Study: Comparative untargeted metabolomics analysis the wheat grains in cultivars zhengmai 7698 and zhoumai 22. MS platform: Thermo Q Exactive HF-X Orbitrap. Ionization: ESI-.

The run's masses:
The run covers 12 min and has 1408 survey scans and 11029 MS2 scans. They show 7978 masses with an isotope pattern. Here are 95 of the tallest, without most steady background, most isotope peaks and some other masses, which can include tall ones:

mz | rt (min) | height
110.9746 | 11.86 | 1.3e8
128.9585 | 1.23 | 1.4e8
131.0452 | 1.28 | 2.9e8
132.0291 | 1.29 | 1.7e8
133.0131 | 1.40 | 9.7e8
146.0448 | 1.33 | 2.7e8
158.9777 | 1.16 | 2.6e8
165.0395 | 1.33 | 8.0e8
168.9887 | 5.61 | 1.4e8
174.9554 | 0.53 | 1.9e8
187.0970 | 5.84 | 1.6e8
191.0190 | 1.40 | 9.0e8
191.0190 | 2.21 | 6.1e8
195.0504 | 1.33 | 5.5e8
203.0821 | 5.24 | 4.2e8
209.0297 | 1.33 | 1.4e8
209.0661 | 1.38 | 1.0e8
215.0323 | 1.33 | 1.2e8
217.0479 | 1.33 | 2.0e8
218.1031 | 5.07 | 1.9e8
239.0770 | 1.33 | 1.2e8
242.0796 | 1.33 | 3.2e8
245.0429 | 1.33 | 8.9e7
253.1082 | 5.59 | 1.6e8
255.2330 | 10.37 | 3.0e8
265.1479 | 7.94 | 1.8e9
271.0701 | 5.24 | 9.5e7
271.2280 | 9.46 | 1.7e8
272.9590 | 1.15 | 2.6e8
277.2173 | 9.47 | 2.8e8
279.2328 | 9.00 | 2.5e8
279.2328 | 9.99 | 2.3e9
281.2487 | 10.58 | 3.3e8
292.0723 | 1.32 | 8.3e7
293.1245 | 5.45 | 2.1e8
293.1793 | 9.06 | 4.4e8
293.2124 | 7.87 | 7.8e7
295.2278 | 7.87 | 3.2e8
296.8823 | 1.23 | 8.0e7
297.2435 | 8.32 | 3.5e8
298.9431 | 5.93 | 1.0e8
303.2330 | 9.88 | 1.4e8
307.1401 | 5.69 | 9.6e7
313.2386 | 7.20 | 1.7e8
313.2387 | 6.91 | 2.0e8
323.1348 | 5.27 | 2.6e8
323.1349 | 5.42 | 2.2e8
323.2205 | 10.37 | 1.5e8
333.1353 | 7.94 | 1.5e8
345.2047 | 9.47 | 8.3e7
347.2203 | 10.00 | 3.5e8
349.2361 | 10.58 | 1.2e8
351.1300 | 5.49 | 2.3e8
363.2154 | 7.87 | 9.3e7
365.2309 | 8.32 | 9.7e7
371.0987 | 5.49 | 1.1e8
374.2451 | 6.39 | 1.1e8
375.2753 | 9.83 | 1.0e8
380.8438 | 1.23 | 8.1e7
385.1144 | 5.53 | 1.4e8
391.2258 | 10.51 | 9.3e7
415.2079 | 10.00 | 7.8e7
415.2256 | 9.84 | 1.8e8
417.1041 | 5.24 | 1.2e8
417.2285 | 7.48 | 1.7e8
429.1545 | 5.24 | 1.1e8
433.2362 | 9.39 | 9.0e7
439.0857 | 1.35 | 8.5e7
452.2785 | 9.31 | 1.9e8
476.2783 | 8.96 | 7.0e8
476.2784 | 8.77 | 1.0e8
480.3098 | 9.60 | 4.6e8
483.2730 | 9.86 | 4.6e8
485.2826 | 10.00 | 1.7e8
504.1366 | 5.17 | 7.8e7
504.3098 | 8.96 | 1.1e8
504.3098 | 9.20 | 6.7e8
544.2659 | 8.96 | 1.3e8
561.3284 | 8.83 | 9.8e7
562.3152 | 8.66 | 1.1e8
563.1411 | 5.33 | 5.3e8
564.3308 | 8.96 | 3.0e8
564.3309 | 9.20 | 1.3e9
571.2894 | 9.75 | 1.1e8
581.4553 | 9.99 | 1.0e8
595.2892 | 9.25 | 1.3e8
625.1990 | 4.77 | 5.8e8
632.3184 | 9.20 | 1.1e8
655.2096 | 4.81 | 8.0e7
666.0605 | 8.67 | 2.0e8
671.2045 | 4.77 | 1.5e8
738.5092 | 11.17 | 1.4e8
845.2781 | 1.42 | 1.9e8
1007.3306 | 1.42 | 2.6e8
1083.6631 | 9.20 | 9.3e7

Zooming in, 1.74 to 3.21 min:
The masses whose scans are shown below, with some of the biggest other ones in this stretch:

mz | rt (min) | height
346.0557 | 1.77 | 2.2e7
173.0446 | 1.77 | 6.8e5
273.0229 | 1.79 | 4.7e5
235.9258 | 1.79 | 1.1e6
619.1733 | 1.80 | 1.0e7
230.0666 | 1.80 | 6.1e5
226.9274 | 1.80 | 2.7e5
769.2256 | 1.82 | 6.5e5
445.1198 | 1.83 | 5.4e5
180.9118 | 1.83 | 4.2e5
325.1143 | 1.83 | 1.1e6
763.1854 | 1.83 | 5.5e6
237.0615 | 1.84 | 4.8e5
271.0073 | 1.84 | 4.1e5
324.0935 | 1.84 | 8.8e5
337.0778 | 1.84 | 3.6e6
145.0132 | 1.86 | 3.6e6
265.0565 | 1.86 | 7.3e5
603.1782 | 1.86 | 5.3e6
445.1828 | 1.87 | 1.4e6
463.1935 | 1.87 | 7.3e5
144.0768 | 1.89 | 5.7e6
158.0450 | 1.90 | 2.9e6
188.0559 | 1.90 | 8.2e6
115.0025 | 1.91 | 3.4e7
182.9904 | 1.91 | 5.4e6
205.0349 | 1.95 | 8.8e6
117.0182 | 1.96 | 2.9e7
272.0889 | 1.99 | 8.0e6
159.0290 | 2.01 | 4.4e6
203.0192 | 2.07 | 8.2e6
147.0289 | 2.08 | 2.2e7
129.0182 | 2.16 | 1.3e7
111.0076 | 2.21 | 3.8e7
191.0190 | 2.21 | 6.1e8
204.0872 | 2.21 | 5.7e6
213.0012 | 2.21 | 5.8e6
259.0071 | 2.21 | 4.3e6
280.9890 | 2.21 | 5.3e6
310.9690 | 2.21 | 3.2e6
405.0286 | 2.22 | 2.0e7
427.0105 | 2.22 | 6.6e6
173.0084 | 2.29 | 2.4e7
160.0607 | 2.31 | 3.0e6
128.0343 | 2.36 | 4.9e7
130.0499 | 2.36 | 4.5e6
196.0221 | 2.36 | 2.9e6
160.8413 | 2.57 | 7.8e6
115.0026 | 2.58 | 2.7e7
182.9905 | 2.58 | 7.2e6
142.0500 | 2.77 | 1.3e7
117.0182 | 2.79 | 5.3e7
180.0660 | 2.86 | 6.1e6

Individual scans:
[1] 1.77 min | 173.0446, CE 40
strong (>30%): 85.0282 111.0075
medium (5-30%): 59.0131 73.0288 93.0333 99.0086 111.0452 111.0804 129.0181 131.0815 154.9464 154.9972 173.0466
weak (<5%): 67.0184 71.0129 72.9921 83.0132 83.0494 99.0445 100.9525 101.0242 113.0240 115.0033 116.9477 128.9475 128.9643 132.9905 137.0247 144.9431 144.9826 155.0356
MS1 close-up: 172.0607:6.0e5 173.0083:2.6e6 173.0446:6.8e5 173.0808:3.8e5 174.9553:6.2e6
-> Best ion formula, uncertain: C7H9O5-. Confidence 0.85. The spectrum may be mixed.
Peak assignments: 129.0181: C5H5O4- | 111.0452: C6H7O2- | 111.0075: C5H3O3- | 101.0242: C4H5O3- | 99.0086: C4H3O3- | 93.0333: C6H5O- | 85.0282: C4H5O2- | 73.0288: C3H5O2- | 59.0131: C2H3O2-

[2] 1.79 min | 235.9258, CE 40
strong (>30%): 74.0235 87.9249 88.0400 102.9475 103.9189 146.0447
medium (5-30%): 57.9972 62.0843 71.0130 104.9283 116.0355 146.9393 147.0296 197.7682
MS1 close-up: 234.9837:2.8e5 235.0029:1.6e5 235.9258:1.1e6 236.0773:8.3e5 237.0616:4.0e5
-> Reads as inorganic or metal-containing ion. This scan alone may not settle the call. Confidence 0.78.

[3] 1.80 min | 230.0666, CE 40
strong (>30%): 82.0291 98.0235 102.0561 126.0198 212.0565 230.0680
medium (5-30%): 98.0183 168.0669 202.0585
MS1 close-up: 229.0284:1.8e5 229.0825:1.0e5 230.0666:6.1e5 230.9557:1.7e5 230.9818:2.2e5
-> Mass differences fit C5H8O4 to 98.0235. Formula: undetermined. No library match.

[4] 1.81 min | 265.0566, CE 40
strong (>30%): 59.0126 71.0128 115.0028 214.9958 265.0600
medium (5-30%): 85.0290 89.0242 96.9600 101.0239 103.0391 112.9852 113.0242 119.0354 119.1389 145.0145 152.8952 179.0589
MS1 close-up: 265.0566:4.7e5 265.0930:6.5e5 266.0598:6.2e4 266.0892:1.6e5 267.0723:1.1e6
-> Best ion formula, uncertain: C9H13O9-. Another ion of the same compound would help confirm this. Confidence 0.88. The spectrum may be mixed.
Peak assignments: 115.0028: C4H3O4- | 113.0242: C5H5O3- | 103.0391: C4H7O3- | 101.0239: C4H5O3- | 89.0242: C3H5O3- | 85.0290: C4H5O2- | 71.0128: C3H3O2- | 59.0126: C2H3O2-

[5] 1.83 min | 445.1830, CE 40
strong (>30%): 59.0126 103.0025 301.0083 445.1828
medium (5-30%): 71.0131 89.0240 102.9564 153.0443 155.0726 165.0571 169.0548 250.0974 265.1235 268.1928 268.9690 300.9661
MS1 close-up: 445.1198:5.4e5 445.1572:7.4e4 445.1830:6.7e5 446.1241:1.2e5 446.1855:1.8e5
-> Formula: undetermined. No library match.

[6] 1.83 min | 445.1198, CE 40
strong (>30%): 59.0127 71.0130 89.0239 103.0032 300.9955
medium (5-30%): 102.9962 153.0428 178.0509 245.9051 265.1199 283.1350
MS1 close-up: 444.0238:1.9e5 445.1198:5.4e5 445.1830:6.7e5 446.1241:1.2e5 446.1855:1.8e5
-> Best ion formula, uncertain: C15H25O15-. The spectrum may be mixed.

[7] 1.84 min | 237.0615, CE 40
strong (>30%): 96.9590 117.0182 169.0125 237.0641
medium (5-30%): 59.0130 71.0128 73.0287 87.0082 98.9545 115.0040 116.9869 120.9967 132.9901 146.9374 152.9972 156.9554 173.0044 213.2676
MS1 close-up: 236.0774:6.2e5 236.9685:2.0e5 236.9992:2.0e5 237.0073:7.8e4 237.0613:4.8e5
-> Formula: undetermined. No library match. The spectrum may be mixed.

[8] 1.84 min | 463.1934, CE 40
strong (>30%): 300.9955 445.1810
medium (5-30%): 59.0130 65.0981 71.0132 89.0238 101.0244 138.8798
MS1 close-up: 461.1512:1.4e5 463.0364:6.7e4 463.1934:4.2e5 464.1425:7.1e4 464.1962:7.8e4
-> Formula: undetermined. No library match.

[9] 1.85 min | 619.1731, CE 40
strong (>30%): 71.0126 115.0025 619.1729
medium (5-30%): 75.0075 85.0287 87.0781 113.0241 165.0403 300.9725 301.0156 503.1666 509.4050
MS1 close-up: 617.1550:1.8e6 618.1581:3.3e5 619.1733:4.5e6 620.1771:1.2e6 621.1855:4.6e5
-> Formula: undetermined. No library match.

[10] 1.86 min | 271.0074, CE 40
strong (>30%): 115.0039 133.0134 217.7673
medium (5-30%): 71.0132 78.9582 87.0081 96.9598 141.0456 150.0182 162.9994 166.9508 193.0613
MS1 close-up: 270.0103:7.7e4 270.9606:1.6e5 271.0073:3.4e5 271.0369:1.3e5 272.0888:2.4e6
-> Formula: undetermined. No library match.

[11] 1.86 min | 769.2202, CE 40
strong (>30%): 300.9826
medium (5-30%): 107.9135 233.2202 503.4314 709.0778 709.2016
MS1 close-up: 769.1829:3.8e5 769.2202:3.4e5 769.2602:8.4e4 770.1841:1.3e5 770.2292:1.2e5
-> Best ion formula, uncertain: C34H41O20-. Confidence 0.87. The spectrum may be mixed.

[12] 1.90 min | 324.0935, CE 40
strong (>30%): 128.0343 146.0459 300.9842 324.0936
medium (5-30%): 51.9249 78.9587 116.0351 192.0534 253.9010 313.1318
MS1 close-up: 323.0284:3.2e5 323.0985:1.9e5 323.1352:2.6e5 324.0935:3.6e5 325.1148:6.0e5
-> Formula: undetermined. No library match.

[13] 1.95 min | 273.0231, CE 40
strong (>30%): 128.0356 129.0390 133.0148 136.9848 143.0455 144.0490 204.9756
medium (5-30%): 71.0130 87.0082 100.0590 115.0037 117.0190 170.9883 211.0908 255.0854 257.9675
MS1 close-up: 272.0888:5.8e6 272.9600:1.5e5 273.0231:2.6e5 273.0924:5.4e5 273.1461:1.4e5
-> Best ion formula, uncertain: C8H10NaO9-. Another ion of the same compound would help confirm this. Some main peaks are unassigned, so the spectrum may be mixed. The spectrum may be mixed.

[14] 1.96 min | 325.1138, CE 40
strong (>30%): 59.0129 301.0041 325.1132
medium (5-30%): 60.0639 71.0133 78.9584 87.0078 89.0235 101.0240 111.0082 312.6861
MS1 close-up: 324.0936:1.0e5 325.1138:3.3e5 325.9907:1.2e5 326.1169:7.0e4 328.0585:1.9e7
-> The ion is C12H21O10-. This scan alone may not settle the call. Confidence 0.92.
Peak assignments: 325.1132: C12H21O10- precursor | 111.0082: C5H3O3- | 101.0240: C4H5O3- | 89.0235: C3H5O3- | 87.0078: C3H3O3- | 71.0133: C3H3O2- | 59.0129: C2H3O2-

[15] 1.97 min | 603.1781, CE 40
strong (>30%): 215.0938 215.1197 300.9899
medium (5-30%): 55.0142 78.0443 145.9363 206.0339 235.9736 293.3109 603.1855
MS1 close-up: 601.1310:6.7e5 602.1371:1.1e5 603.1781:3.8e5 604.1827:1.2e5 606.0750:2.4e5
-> Best ion formula, uncertain: C22H35O19-. This scan alone may not settle the call. Some main peaks are unassigned, so the spectrum may be mixed.

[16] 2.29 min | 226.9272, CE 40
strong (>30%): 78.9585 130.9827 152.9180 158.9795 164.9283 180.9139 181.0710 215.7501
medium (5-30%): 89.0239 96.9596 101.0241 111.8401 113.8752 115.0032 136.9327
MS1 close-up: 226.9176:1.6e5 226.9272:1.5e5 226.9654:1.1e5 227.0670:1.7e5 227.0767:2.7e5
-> Reads as inorganic or metal-containing ion. Confidence 0.80. The spectrum may be mixed.

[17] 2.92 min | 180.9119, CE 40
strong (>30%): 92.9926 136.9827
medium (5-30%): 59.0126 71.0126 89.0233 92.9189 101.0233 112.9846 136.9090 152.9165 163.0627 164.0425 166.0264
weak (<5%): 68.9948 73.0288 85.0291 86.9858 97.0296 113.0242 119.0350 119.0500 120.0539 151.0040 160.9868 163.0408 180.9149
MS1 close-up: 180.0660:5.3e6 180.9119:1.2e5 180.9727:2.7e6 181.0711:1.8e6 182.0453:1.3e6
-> Formula: undetermined. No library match. The spectrum may be mixed.

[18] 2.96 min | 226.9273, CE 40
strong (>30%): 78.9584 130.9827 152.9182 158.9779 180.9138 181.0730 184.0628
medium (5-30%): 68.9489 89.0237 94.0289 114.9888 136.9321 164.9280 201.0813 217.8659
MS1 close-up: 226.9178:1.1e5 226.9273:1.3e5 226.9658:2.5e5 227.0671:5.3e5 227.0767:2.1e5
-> Reads as inorganic or metal-containing ion. Confidence 0.80. The spectrum may be mixed.

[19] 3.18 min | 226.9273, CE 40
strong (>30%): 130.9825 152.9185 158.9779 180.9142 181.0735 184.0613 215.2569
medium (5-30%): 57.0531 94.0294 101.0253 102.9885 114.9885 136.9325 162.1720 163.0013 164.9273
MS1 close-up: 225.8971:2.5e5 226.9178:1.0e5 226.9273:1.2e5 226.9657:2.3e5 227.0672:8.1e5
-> Reads as inorganic or metal-containing ion. Confidence 0.80. The spectrum may be mixed.

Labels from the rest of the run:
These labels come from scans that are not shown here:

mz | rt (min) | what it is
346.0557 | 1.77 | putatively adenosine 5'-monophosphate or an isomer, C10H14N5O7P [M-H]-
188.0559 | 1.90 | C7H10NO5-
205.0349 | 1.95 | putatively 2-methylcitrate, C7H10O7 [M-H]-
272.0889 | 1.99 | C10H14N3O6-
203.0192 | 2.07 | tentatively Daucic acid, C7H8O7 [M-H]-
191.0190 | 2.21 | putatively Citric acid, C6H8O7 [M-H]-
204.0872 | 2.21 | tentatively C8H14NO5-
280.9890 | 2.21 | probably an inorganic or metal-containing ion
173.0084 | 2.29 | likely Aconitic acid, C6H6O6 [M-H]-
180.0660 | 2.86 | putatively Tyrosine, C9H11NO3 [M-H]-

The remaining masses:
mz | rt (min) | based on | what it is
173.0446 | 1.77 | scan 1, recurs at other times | tentatively C7H9O5- (the spectrum may be mixed) (perhaps background, or a peak's tail)
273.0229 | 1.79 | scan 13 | tentatively C8H10NaO9- (the spectrum may be mixed)
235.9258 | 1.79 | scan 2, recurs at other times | probably an inorganic or metal-containing ion (perhaps background, or a peak's tail)
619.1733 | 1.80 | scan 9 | not assigned
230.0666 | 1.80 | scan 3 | not assigned
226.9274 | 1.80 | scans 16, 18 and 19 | probably an inorganic or metal-containing ion
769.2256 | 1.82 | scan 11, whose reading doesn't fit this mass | not assigned
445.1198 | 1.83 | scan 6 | tentatively C15H25O15- (the spectrum may be mixed)
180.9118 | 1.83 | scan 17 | not assigned
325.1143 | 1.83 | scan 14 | probably C12H21O10-
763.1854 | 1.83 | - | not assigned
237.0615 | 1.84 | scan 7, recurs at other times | not assigned (perhaps background, or a peak's tail)
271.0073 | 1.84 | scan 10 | not assigned
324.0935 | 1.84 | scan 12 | not assigned
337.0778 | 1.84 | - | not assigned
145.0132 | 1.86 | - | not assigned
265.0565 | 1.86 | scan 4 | tentatively C9H13O9- (the spectrum may be mixed)
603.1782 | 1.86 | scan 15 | tentatively C22H35O19- (the spectrum may be mixed)
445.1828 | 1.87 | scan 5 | not assigned
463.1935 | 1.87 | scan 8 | not assigned
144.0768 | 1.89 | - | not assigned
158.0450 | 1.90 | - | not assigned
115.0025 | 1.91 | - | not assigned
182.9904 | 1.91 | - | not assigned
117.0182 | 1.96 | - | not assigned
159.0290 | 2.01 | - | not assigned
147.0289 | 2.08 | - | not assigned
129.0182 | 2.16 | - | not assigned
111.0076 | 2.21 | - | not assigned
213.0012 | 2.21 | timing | probably [M+Na-2H]- of the molecule that gives 191.0190 (putatively Citric acid)
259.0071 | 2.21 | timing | probably [M-H+HCOONa]- of the molecule that gives 191.0190 (putatively Citric acid)
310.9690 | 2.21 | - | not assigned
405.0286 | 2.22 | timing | probably [2M+Na-2H]- of the molecule that gives 191.0190 (putatively Citric acid)
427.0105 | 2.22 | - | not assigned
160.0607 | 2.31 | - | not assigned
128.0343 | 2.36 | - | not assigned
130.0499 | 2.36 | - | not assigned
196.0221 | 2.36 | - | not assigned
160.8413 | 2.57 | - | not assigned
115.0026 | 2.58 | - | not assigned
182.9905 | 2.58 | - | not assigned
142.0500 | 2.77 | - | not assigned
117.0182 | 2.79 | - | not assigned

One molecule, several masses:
- At 2.21 min, 4 masses probably come from one molecule, putatively Citric acid (C6H8O7): 191.0190 [M-H]-, 213.0012 [M+Na-2H]-, 259.0071 [M-H+HCOONa]- and 405.0286 [2M+Na-2H]-.